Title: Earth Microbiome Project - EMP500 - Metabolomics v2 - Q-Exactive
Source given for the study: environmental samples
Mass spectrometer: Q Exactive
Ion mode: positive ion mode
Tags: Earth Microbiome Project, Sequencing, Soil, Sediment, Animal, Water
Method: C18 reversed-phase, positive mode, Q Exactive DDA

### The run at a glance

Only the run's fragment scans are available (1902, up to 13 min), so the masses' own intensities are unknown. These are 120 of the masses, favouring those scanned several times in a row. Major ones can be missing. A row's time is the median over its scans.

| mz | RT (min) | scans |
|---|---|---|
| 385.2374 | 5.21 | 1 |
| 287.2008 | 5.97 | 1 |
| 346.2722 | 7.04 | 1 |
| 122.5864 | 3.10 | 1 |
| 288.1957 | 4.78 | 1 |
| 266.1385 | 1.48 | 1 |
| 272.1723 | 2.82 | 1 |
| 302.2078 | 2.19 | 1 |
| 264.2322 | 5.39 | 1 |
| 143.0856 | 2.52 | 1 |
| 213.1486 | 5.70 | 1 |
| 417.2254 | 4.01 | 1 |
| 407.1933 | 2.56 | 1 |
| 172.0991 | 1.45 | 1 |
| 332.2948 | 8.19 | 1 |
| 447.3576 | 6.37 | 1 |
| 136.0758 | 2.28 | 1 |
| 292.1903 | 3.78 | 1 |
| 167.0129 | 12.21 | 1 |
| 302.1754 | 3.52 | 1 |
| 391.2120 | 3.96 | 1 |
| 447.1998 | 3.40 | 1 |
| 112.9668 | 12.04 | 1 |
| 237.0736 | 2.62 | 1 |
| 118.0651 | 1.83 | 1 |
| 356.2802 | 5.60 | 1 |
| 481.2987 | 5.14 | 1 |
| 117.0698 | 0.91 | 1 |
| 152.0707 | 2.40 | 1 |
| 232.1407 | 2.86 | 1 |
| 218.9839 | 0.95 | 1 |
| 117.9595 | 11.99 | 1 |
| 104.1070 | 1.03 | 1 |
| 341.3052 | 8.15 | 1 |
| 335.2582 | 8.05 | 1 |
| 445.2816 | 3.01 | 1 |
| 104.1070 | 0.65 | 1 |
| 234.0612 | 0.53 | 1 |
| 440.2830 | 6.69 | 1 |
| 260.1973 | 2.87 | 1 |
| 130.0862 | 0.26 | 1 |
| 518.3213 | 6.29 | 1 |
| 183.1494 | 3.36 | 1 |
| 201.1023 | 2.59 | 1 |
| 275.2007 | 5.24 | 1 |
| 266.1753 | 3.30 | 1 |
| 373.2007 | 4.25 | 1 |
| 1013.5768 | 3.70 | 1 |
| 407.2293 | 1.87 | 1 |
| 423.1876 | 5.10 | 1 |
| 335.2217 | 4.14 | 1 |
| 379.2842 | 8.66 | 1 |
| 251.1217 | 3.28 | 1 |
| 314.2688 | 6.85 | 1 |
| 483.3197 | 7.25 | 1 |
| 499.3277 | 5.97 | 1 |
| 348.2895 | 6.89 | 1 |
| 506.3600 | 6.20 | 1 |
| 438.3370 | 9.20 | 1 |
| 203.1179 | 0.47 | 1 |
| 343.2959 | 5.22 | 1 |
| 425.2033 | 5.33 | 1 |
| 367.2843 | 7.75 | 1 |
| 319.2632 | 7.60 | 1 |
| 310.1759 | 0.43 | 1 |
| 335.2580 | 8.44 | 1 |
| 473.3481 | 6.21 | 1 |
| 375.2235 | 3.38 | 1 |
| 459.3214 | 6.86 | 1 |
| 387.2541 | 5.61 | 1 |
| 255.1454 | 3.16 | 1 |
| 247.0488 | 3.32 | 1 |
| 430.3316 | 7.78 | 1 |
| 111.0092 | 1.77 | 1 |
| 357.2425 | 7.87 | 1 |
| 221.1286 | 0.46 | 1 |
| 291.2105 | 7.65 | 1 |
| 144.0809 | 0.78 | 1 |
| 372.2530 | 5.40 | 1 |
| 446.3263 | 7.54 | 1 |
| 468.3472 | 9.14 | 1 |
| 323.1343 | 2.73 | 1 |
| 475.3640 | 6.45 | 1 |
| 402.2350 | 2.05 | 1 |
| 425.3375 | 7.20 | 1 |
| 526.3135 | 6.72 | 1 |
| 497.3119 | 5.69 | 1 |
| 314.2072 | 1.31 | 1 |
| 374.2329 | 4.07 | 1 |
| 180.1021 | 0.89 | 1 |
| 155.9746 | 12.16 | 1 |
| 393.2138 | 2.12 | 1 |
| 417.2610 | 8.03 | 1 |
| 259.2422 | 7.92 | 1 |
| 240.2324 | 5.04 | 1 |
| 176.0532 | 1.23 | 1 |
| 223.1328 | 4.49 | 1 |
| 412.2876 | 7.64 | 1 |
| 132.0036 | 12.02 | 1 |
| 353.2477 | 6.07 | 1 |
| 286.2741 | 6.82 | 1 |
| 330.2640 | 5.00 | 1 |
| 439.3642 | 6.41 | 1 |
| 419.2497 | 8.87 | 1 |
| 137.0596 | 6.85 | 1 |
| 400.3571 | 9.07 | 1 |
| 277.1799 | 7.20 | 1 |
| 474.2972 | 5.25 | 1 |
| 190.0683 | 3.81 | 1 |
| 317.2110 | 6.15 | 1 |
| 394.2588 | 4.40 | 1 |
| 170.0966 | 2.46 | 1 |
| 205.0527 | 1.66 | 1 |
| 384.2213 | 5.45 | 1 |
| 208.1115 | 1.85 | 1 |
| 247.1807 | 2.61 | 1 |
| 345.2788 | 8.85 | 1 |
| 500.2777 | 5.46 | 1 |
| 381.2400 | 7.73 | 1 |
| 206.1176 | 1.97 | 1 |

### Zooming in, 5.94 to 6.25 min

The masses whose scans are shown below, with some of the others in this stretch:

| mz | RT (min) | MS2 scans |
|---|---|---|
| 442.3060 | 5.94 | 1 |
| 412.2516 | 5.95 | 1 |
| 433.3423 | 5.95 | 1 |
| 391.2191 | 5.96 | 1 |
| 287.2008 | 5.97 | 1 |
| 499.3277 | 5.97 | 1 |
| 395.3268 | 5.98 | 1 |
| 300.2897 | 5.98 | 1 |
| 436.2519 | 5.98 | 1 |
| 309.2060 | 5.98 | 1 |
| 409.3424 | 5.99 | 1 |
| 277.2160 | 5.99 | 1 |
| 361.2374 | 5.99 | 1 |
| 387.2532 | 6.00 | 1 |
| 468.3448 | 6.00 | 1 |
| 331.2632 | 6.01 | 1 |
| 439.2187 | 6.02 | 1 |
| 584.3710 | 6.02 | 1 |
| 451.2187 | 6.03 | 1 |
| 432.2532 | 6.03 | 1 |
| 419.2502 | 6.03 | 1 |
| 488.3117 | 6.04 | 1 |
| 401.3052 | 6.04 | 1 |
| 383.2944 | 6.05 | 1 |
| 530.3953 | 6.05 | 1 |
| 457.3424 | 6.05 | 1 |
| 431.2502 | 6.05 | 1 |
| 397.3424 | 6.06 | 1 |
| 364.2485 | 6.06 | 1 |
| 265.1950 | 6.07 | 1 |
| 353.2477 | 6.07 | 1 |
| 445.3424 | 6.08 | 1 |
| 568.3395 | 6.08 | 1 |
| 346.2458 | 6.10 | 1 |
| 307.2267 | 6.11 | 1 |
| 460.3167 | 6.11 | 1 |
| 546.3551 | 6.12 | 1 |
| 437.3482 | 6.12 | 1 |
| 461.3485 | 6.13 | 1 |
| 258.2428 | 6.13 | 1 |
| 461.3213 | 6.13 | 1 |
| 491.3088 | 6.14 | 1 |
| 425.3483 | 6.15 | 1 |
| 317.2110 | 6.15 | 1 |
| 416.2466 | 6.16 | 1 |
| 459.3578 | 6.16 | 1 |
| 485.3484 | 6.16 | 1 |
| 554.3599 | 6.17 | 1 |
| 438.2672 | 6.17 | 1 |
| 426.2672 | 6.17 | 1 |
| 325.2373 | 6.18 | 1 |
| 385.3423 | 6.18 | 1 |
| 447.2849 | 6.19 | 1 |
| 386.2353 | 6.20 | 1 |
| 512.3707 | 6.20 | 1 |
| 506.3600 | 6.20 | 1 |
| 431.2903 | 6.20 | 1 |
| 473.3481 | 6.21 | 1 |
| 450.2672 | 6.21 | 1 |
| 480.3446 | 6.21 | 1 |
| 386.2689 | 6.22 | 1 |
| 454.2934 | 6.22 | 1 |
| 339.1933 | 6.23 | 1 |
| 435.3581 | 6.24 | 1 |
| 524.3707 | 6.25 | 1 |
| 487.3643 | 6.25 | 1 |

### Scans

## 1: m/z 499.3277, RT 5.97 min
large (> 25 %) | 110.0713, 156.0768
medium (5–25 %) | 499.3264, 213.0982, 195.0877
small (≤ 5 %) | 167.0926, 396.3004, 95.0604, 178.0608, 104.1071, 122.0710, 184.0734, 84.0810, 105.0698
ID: Likely formula C28H42N4O4 ([M+H]+, ion C28H43N4O4+). Estimated probability 0.99. Class: Carboxylic acids and derivatives.
Ranked candidates for C28H42N4O4 [M+H]+:
CCCCCC=CCC=CCC=CCC=CCCCC(=O)NCC(=O)NC(Cc1cnc[nH]1)C(=O)O (in silico) 0.20
something else 0.80
Peaks:
499.3264 C28H43N4O4+ (precursor)
213.0982 C8H13N4O3+
195.0877 C8H11N4O2+
167.0926 C7H11N4O+
156.0768 C6H10N3O2+
110.0713 C5H8N3+

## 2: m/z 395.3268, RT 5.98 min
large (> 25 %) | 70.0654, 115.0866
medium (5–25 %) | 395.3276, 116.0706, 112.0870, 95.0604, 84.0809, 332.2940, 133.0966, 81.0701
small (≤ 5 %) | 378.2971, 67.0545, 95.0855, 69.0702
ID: Likely formula C23H42N2O3 ([M+H]+, ion C23H43N2O3+). Estimated probability 0.94. Class: Carboxylic acids and derivatives.
Peaks:
395.3276 C23H43N2O3+ (precursor)
332.2940 C22H38NO+
133.0966 C5H13N2O2+
116.0706 C5H10NO2+
115.0866 C5H11N2O+
95.0604 C5H7N2+
84.0809 C5H10N+
81.0701 C6H9+
70.0654 C4H8N+

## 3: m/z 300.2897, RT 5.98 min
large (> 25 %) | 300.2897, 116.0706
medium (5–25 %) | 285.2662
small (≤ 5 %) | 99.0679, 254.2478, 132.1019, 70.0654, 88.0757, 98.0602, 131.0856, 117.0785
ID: Tentative composition C18H38NO2+. Estimated probability 0.69.
Peaks:
300.2897 C18H38NO2+ (precursor)
254.2478 C16H32NO+
132.1019 C6H14NO2+
116.0706 C5H10NO2+
88.0757 C4H10NO+
70.0654 C4H8N+

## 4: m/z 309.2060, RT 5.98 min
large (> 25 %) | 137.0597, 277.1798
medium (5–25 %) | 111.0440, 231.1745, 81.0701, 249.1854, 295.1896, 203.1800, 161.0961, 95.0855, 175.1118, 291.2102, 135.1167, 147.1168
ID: Likely formula C18H28O4 ([M+H]+, ion C18H29O4+). Estimated probability 0.79.
Peaks:
295.1896 C17H27O4+
277.1798 C17H25O3+
249.1854 C16H25O2+
231.1745 C16H23O+
203.1800 C15H23+
175.1118 C12H15O+
161.0961 C11H13O+
147.1168 C11H15+
137.0597 C8H9O2+
135.1167 C10H15+
111.0440 C6H7O2+
95.0855 C7H11+
81.0701 C6H9+

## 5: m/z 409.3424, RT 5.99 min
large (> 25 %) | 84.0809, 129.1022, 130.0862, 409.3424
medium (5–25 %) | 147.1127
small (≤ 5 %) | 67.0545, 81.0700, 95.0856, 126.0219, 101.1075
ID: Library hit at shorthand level: FA 18:2 amide of lysine | C24H44N2O3 | [M+H]+. The chain is known only by its carbons and double bonds. Class: N-acyl amide.
Peaks:
409.3424 C24H45N2O3+ (precursor)
147.1127 C6H15N2O2+
130.0862 C6H12NO2+
129.1022 C6H13N2O+
101.1075 C5H13N2+
95.0856 C7H11+
84.0809 C5H10N+
81.0700 C6H9+
67.0545 C5H7+

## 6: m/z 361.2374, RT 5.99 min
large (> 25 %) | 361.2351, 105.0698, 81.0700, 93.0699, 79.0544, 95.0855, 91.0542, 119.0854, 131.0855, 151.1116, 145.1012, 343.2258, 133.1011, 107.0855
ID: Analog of 9-hydroxy-1,4a-dimethyl-7-propan-2-yl-2,3,4,9,10,10a-hexahydrophenanthrene-1-carboxylic acid (CC(C)c1ccc2c(c1)C(O)CC1C(C)(C(=O)O)CCCC21C); mass difference +44.0262, +C2H4O. So [M+H]+ of C22H32O4. The scaffold is a hypothesis.
Peaks:
361.2351 C22H33O4+ (precursor)
151.1116 C10H15O+
145.1012 C11H13+
133.1011 C10H13+
131.0855 C10H11+
119.0854 C9H11+
107.0855 C8H11+
105.0698 C8H9+
95.0855 C7H11+
93.0699 C7H9+
91.0542 C7H7+
81.0700 C6H9+
79.0544 C6H7+

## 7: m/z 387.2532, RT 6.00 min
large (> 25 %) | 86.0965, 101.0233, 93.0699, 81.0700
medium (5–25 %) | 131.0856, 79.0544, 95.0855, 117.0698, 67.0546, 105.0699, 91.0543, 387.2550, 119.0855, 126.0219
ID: Small ions: 131.0856 C10H11+, 119.0855 C9H11+, 117.0698 C9H9+, 105.0699 C8H9+, 101.0233 C4H5O3+, 95.0855 C7H11+, 93.0699 C7H9+, 91.0543 C7H7+, 86.0965 C5H12N+, 81.0700 C6H9+, 79.0544 C6H7+, 67.0546 C5H7+. Possible markers: 91.0543 (benzyl or tropylium), 86.0965 (leucine or isoleucine immonium). Formula: undetermined. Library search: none.

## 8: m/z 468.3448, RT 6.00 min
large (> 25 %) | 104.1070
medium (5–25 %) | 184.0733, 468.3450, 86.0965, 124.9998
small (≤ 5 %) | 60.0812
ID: Likely the lipid LPC O-15:0 (C23H50NO6P, [M+H]+). Estimated probability 0.83.
Peaks:
468.3450 C23H51NO6P+ (precursor)
184.0733 C5H15NO4P+
124.9998 C2H6O4P+
104.1070 C5H14NO+
86.0965 C5H12N+

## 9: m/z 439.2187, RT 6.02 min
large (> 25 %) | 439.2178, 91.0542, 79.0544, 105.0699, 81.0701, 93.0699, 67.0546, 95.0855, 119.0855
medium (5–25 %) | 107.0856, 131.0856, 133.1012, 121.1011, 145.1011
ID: Small ions: 145.1011 C11H13+, 133.1012 C10H13+, 131.0856 C10H11+, 121.1011 C9H13+, 119.0855 C9H11+, 107.0856 C8H11+, 105.0699 C8H9+, 95.0855 C7H11+, 93.0699 C7H9+, 91.0542 C7H7+, 81.0701 C6H9+, 79.0544 C6H7+, 67.0546 C5H7+. Possible markers: 91.0542 (benzyl or tropylium). Formula candidates: C20H31N4O7+, score 0.40; C19H35O11+, score 0.11. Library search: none.

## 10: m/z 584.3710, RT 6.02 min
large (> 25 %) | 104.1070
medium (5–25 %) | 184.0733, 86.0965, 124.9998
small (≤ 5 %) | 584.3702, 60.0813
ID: Tentative composition C31H55NO7P+. Estimated probability 0.78. Class: Glycerophospholipids.
Peaks:
584.3702 C31H55NO7P+ (precursor)
184.0733 C5H15NO4P+
124.9998 C2H6O4P+
104.1070 C5H14NO+
86.0965 C5H12N+
60.0813 C3H10N+

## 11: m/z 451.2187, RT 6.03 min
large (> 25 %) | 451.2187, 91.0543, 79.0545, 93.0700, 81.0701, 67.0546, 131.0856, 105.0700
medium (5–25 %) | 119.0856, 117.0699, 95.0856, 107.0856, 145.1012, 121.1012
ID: Small ions: 145.1012 C11H13+, 131.0856 C10H11+, 121.1012 C9H13+, 119.0856 C9H11+, 117.0699 C9H9+, 107.0856 C8H11+, 105.0700 C8H9+, 95.0856 C7H11+, 93.0700 C7H9+, 91.0543 C7H7+, 81.0701 C6H9+, 79.0545 C6H7+, 67.0546 C5H7+. Possible markers: 91.0543 (benzyl or tropylium). Formula candidates: C21H31N4O7+, score 0.37; C20H35O11+, score 0.19. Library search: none.

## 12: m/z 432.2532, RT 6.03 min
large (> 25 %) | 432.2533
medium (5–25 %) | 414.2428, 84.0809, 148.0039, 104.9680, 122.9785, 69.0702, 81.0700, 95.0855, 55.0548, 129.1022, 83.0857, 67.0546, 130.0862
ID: Losses from the precursor: H2O to 414.2428. Small ions: 130.0862 C6H12NO2+, 129.1022 C6H13N2O+, 95.0855 C7H11+, 84.0809 C5H10N+, 83.0857 C6H11+, 81.0700 C6H9+, 69.0702 C5H9+, 67.0546 C5H7+. Possible markers: 84.0809 (lysine or pipecolate immonium). Formula: undetermined. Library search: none.

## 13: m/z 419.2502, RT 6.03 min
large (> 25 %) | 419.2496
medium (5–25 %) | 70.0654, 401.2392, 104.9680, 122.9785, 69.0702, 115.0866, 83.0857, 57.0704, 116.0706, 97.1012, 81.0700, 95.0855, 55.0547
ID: Losses from the precursor: H2O to 401.2392. Small ions: 116.0706 C5H10NO2+, 115.0866 C5H11N2O+, 97.1012 C7H13+, 95.0855 C7H11+, 83.0857 C6H11+, 81.0700 C6H9+, 70.0654 C4H8N+, 69.0702 C5H9+, 57.0704 C4H9+, 55.0547 C4H7+. Possible markers: 70.0654 (proline immonium). Formula: undetermined. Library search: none.

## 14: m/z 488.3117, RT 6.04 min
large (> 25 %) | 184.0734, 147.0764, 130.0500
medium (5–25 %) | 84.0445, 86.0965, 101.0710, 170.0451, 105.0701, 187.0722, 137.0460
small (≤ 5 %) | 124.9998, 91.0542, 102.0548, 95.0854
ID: Tentative composition C23H48NNaO6P+. This spectrum alone may not be enough to confirm it. Estimated probability 0.73.
Peaks:
130.0500 C5H8NO3+
105.0701 C8H9+
102.0548 C4H8NO2+
95.0854 C7H11+
91.0542 C7H7+
86.0965 C5H12N+
84.0445 C4H6NO+

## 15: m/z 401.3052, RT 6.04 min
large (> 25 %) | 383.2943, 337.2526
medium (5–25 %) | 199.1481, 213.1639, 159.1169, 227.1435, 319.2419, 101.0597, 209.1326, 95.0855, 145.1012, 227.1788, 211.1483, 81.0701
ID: Likely CCOC(=O)CCC(C)C1CCC2C3C(O)CC4CC(O)CCC4(C)C3CC(O)C12C or a close isomer (C26H44O5, [M+H-2H2O]+). Estimated probability 0.86. Class: Steroids and steroid derivatives.
Ranked candidates for C26H44O5 [M+H-2H2O]+:
CCOC(=O)CCC(C)C1CCC2C3C(O)CC4CC(O)CCC4(C)C3CC(O)C12C 0.45
Dihomocholic acid, CC(CCCCC(=O)O)C1CCC2C3C(O)CC4CC(O)CCC4(C)C3CC(O)C12C 0.03
something else 0.52
Peaks:
383.2943 C26H39O2+
337.2526 C24H33O+
319.2419 C24H31+
227.1788 C17H23+
227.1435 C16H19O+
213.1639 C16H21+
211.1483 C16H19+
209.1326 C16H17+
199.1481 C15H19+
159.1169 C12H15+
145.1012 C11H13+
101.0597 C5H9O2+
95.0855 C7H11+
81.0701 C6H9+

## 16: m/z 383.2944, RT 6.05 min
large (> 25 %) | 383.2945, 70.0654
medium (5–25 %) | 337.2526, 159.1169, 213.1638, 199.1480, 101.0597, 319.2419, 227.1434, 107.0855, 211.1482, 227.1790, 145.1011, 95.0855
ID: Losses from the precursor: C2H6O to 337.2526. Small ions: 159.1169 C12H15+, 145.1011 C11H13+, 107.0855 C8H11+, 101.0597 C5H9O2+, 95.0855 C7H11+, 70.0654 C4H8N+. Possible markers: 70.0654 (proline immonium). Formula: undetermined. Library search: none.

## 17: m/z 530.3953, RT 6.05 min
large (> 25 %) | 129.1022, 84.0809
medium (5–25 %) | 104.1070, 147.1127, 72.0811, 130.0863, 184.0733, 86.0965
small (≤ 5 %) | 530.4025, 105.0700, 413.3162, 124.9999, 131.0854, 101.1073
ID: Tentative composition C31H52N3O4+. Estimated probability 0.80.
Peaks:
147.1127 C6H15N2O2+
130.0863 C6H12NO2+
129.1022 C6H13N2O+
104.1070 C5H14NO+
86.0965 C5H12N+
84.0809 C5H10N+
72.0811 C4H10N+

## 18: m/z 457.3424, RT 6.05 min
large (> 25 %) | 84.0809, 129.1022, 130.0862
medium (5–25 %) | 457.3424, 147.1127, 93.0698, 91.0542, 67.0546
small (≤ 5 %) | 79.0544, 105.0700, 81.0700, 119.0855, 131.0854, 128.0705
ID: Tentatively the lipid FA 22:6 amide of lysine (C28H44N2O3, [M+H]+). Estimated probability 0.53.
Peaks:
457.3424 C28H45N2O3+ (precursor)
147.1127 C6H15N2O2+
131.0854 C10H11+
130.0862 C6H12NO2+
129.1022 C6H13N2O+
128.0705 C6H10NO2+
119.0855 C9H11+
105.0700 C8H9+
93.0698 C7H9+
91.0542 C7H7+
84.0809 C5H10N+
81.0700 C6H9+
79.0544 C6H7+
67.0546 C5H7+

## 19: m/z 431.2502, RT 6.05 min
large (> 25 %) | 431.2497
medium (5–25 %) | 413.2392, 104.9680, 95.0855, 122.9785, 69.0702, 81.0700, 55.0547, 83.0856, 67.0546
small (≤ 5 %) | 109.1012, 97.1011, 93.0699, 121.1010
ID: Losses from the precursor: H2O to 413.2392. Small ions: 121.1010 C9H13+, 109.1012 C8H13+, 97.1011 C7H13+, 95.0855 C7H11+, 93.0699 C7H9+, 83.0856 C6H11+, 81.0700 C6H9+, 69.0702 C5H9+, 67.0546 C5H7+, 55.0547 C4H7+. Formula: undetermined. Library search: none.

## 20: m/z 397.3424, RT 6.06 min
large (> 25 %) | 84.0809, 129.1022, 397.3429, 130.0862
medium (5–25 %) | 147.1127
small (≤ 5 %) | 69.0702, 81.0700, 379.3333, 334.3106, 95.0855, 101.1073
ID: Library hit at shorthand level: FA 17:1 amide of lysine | C23H44N2O3 | [M+H]+. The chain is known only by its carbons and double bonds. Compound class: N-acyl amide.
Peaks:
397.3429 C23H45N2O3+ (precursor)
334.3106 C22H40NO+
147.1127 C6H15N2O2+
130.0862 C6H12NO2+
129.1022 C6H13N2O+
101.1073 C5H13N2+
95.0855 C7H11+
84.0809 C5H10N+
81.0700 C6H9+
69.0702 C5H9+

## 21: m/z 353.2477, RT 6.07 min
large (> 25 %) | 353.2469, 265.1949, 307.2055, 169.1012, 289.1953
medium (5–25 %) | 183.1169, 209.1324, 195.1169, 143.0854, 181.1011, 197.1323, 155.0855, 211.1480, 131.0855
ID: Losses from the precursor: C2H6O to 307.2055. Small ions: 169.1012 C13H13+, 155.0855 C12H11+, 143.0854 C11H11+, 131.0855 C10H11+. Formula: undetermined. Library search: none.

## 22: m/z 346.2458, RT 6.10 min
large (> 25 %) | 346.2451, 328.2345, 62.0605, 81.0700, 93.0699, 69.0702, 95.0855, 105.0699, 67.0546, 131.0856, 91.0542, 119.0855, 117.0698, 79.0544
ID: The ion is C22H33O3+. The selected precursor is its M+1 isotope peak. Estimated probability 0.98.

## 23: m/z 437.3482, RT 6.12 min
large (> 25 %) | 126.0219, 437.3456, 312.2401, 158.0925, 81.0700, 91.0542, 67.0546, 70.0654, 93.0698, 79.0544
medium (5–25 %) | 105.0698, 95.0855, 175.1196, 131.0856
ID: Small ions: 158.0925 C6H12N3O2+, 131.0856 C10H11+, 105.0698 C8H9+, 95.0855 C7H11+, 93.0698 C7H9+, 91.0542 C7H7+, 81.0700 C6H9+, 79.0544 C6H7+, 70.0654 C4H8N+, 67.0546 C5H7+. Possible markers: 91.0542 (benzyl or tropylium), 70.0654 (proline immonium). Formula: undetermined. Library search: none.

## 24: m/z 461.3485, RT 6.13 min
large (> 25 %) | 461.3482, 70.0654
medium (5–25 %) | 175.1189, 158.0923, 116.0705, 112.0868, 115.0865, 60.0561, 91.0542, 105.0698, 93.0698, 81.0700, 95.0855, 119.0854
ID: Likely the lipid FA 20:4 amide of arginine (C26H44N4O3, [M+H]+). Estimated probability 0.79.
Peaks:
461.3482 C26H45N4O3+ (precursor)
175.1189 C6H15N4O2+
158.0923 C6H12N3O2+
119.0854 C9H11+
116.0705 C5H10NO2+
115.0865 C5H11N2O+
112.0868 C5H10N3+
105.0698 C8H9+
95.0855 C7H11+
93.0698 C7H9+
91.0542 C7H7+
81.0700 C6H9+
70.0654 C4H8N+

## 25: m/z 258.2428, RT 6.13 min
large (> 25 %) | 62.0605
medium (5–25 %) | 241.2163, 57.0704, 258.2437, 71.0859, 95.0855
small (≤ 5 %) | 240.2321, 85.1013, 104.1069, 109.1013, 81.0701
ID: [M+H]+ of NAE 13:0, C15H31NO2 (rule-based lipid annotation).
Peaks:
258.2437 C15H32NO2+ (precursor)
241.2163 C15H29O2+
95.0855 C7H11+
71.0859 C5H11+
62.0605 C2H8NO+
57.0704 C4H9+

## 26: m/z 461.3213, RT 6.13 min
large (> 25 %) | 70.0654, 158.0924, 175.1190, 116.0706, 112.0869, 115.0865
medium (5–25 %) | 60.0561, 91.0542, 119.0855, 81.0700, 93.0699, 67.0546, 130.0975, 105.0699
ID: Tentative composition C26H42N3O4+. The selected precursor is its M+1 isotope peak. Estimated probability 0.76.

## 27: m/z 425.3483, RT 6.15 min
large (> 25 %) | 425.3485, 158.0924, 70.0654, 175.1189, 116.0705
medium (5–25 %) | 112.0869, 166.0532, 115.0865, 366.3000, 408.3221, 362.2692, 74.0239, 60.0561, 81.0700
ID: Likely formula C23H44N4O3 ([M+H]+, ion C23H45N4O3+). Estimated probability 0.95. Class: Carboxylic acids and derivatives.
Peaks:
425.3485 C23H45N4O3+ (precursor)
408.3221 C23H42N3O3+
366.3000 C22H40NO3+
175.1189 C6H15N4O2+
158.0924 C6H12N3O2+
116.0705 C5H10NO2+
115.0865 C5H11N2O+
112.0869 C5H10N3+
81.0700 C6H9+
74.0239 C2H4NO2+
70.0654 C4H8N+

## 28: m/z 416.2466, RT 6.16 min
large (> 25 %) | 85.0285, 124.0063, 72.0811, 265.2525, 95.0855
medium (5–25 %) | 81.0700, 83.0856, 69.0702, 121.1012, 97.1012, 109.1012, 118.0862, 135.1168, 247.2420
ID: Tentative composition C21H38NO5S+. Estimated probability 0.80.
Peaks:
265.2525 C18H33O+
247.2420 C18H31+
135.1168 C10H15+
124.0063 C2H6NO3S+
121.1012 C9H13+
118.0862 C5H12NO2+
109.1012 C8H13+
97.1012 C7H13+
95.0855 C7H11+
85.0285 C4H5O2+
83.0856 C6H11+
81.0700 C6H9+
72.0811 C4H10N+
69.0702 C5H9+

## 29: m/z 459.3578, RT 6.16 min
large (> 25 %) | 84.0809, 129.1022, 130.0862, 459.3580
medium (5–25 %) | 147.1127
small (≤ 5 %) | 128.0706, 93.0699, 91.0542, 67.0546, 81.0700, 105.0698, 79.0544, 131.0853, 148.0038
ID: The ion is C28H47N2O3+. Estimated probability 0.99. Class: Carboxylic acids and derivatives.
Peaks:
459.3580 C28H47N2O3+ (precursor)
147.1127 C6H15N2O2+
130.0862 C6H12NO2+
129.1022 C6H13N2O+
84.0809 C5H10N+

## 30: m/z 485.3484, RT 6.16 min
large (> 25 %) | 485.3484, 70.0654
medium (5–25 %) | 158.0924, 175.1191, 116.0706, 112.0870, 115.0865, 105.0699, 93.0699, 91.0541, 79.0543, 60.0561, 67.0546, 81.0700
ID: [M+H]+ of FA 22:6 amide of arginine, C28H44N4O3; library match, given at the level the spectrum supports. Compound class: N-acyl amide.
Peaks:
485.3484 C28H45N4O3+ (precursor)
175.1191 C6H15N4O2+
158.0924 C6H12N3O2+
116.0706 C5H10NO2+
115.0865 C5H11N2O+
112.0870 C5H10N3+
105.0699 C8H9+
93.0699 C7H9+
91.0541 C7H7+
81.0700 C6H9+
79.0543 C6H7+
70.0654 C4H8N+
67.0546 C5H7+

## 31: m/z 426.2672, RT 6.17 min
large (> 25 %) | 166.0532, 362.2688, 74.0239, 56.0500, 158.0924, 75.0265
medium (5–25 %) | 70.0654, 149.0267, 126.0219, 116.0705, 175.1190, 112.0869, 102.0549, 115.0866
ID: Likely formula C23H39NO4S ([M+H]+, ion C23H40NO4S+). Estimated probability 0.93. Class: Carboxylic acids and derivatives.
Peaks:
362.2688 C22H36NO3+
166.0532 C5H12NO3S+
149.0267 C5H9O3S+
126.0219 C2H8NO3S+
116.0705 C5H10NO2+
102.0549 C4H8NO2+
75.0265 C3H7S+
74.0239 C2H4NO2+
70.0654 C4H8N+
56.0500 C3H6N+

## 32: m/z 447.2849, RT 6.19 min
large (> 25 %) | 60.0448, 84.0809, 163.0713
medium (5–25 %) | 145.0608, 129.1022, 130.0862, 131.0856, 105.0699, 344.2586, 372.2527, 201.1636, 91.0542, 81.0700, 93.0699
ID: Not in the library, but it fragments like FA 20:5 amide of serine offset by +57.0215 = +C2H3NO. Likely C25H38N2O5, observed as [M+H]+. Treat the relationship as a lead only.
Peaks:
201.1636 C15H21+
163.0713 C5H11N2O4+
145.0608 C5H9N2O3+
131.0856 C10H11+
105.0699 C8H9+
93.0699 C7H9+
91.0542 C7H7+
81.0700 C6H9+
60.0448 C2H6NO+

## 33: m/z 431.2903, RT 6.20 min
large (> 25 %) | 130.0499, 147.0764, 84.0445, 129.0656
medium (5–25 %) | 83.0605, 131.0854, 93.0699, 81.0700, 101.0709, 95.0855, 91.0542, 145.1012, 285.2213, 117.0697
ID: Likely formula C25H38N2O4 ([M+H]+, ion C25H39N2O4+). Estimated probability 0.98. Class: Carboxylic acids and derivatives.
Peaks:
285.2213 C20H29O+
147.0764 C5H11N2O3+
145.1012 C11H13+
131.0854 C10H11+
130.0499 C5H8NO3+
129.0656 C5H9N2O2+
117.0697 C9H9+
101.0709 C4H9N2O+
95.0855 C7H11+
93.0699 C7H9+
91.0542 C7H7+
84.0445 C4H6NO+
83.0605 C4H7N2+
81.0700 C6H9+

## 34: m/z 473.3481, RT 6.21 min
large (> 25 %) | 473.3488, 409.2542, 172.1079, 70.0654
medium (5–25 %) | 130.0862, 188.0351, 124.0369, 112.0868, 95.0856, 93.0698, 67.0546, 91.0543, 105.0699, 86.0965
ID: Small ions: 172.1079 C7H14N3O2+, 130.0862 C6H12NO2+, 112.0868 C5H10N3+, 105.0699 C8H9+, 95.0856 C7H11+, 93.0698 C7H9+, 91.0543 C7H7+, 86.0965 C5H12N+, 70.0654 C4H8N+, 67.0546 C5H7+. Possible markers: 70.0654 (proline immonium). Formula: undetermined. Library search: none.

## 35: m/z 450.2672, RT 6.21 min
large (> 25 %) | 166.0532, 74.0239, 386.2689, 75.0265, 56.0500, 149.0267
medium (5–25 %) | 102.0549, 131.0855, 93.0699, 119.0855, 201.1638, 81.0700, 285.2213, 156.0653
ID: The ion is C25H40NO4S+. Estimated probability 0.91. Class: Carboxylic acids and derivatives.
Peaks:
386.2689 C24H36NO3+
285.2213 C20H29O+
201.1638 C15H21+
166.0532 C5H12NO3S+
156.0653 C7H10NO3+
149.0267 C5H9O3S+
131.0855 C10H11+
119.0855 C9H11+
102.0549 C4H8NO2+
93.0699 C7H9+
81.0700 C6H9+
75.0265 C3H7S+
74.0239 C2H4NO2+
56.0500 C3H6N+

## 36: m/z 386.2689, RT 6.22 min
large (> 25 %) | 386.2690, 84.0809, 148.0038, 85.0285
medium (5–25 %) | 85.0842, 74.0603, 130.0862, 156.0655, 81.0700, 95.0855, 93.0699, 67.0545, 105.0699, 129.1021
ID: Tentative composition C24H36NO3+. Estimated probability 0.76.
Peaks:
386.2690 C24H36NO3+ (precursor)
156.0655 C7H10NO3+
130.0862 C6H12NO2+
105.0699 C8H9+
95.0855 C7H11+
93.0699 C7H9+
85.0285 C4H5O2+
84.0809 C5H10N+
81.0700 C6H9+
74.0603 C3H8NO+
67.0545 C5H7+

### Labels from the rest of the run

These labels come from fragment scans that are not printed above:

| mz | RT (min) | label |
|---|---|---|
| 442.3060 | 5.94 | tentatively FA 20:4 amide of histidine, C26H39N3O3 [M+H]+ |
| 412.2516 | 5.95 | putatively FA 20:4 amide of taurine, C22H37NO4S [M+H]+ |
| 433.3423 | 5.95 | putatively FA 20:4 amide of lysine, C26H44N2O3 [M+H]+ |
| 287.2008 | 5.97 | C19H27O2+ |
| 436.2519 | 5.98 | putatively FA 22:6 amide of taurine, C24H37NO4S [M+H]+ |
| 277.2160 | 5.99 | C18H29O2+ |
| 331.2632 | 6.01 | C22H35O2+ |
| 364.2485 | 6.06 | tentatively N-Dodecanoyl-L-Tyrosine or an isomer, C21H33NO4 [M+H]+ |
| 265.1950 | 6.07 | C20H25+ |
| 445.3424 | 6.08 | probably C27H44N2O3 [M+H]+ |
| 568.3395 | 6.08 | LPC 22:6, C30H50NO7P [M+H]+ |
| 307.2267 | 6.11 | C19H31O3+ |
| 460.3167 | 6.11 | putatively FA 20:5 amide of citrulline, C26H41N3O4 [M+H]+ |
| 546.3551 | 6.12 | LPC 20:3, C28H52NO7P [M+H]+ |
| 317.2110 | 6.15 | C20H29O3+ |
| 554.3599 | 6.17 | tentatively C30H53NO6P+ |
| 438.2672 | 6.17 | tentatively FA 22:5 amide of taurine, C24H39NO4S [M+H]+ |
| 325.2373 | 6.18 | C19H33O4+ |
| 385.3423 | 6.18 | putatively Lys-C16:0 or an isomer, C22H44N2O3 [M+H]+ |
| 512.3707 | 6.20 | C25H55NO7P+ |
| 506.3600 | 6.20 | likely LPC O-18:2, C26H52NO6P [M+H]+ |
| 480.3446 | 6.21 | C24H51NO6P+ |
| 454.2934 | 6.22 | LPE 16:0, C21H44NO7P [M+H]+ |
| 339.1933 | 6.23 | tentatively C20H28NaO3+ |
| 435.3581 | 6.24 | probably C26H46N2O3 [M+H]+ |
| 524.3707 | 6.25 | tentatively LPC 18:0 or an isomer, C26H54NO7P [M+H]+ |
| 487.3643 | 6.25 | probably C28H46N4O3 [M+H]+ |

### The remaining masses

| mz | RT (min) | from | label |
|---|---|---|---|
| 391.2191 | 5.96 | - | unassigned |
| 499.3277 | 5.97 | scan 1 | probably C28H42N4O4 [M+H]+ |
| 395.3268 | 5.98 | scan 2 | probably C23H42N2O3 [M+H]+ |
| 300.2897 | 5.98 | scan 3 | tentatively C18H38NO2+ |
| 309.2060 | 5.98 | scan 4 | probably C18H28O4 [M+H]+ |
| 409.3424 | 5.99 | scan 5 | putatively FA 18:2 amide of lysine, C24H44N2O3 [M+H]+ |
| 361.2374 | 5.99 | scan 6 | probably C22H32O4 [M+H]+ |
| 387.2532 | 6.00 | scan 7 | unassigned |
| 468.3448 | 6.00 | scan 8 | likely LPC O-15:0, C23H50NO6P [M+H]+ |
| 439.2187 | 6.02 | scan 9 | unassigned |
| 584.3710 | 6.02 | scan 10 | tentatively C31H55NO7P+ |
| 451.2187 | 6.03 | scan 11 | unassigned |
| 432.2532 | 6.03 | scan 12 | unassigned |
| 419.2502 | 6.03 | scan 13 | unassigned |
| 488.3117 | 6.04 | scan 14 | tentatively C23H48NNaO6P+ |
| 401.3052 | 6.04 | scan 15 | likely CCOC(=O)CCC(C)C1CCC2C3C(O)CC4CC(O)CCC4(C)C3CC(O)C12C or an isomer, C26H44O5 [M+H-2H2O]+ |
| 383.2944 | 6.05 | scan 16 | unassigned |
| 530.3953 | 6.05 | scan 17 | tentatively C31H52N3O4+ |
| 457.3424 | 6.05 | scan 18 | tentatively FA 22:6 amide of lysine, C28H44N2O3 [M+H]+ |
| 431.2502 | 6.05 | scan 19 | unassigned |
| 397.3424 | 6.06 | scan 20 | putatively FA 17:1 amide of lysine, C23H44N2O3 [M+H]+ |
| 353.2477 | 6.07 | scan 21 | unassigned |
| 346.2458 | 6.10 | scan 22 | perhaps an isotope peak of C22H33O3+ |
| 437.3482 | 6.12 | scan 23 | unassigned |
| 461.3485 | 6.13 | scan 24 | likely FA 20:4 amide of arginine, C26H44N4O3 [M+H]+ |
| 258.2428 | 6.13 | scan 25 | NAE 13:0, C15H31NO2 [M+H]+ |
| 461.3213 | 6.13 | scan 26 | perhaps an isotope peak of C26H42N3O4+ |
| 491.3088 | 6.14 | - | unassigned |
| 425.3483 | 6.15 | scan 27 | probably C23H44N4O3 [M+H]+ |
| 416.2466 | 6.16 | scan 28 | tentatively C21H38NO5S+ |
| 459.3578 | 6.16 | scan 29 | C28H47N2O3+ |
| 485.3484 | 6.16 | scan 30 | putatively FA 22:6 amide of arginine, C28H44N4O3 [M+H]+ |
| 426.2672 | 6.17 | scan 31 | probably C23H39NO4S [M+H]+ |
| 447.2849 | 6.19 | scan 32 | probably C25H38N2O5 [M+H]+ |
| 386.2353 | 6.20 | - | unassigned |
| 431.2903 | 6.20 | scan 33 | probably C25H38N2O4 [M+H]+ |
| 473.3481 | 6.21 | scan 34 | unassigned |
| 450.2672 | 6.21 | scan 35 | C25H40NO4S+ |
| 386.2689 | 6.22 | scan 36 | tentatively C24H36NO3+ |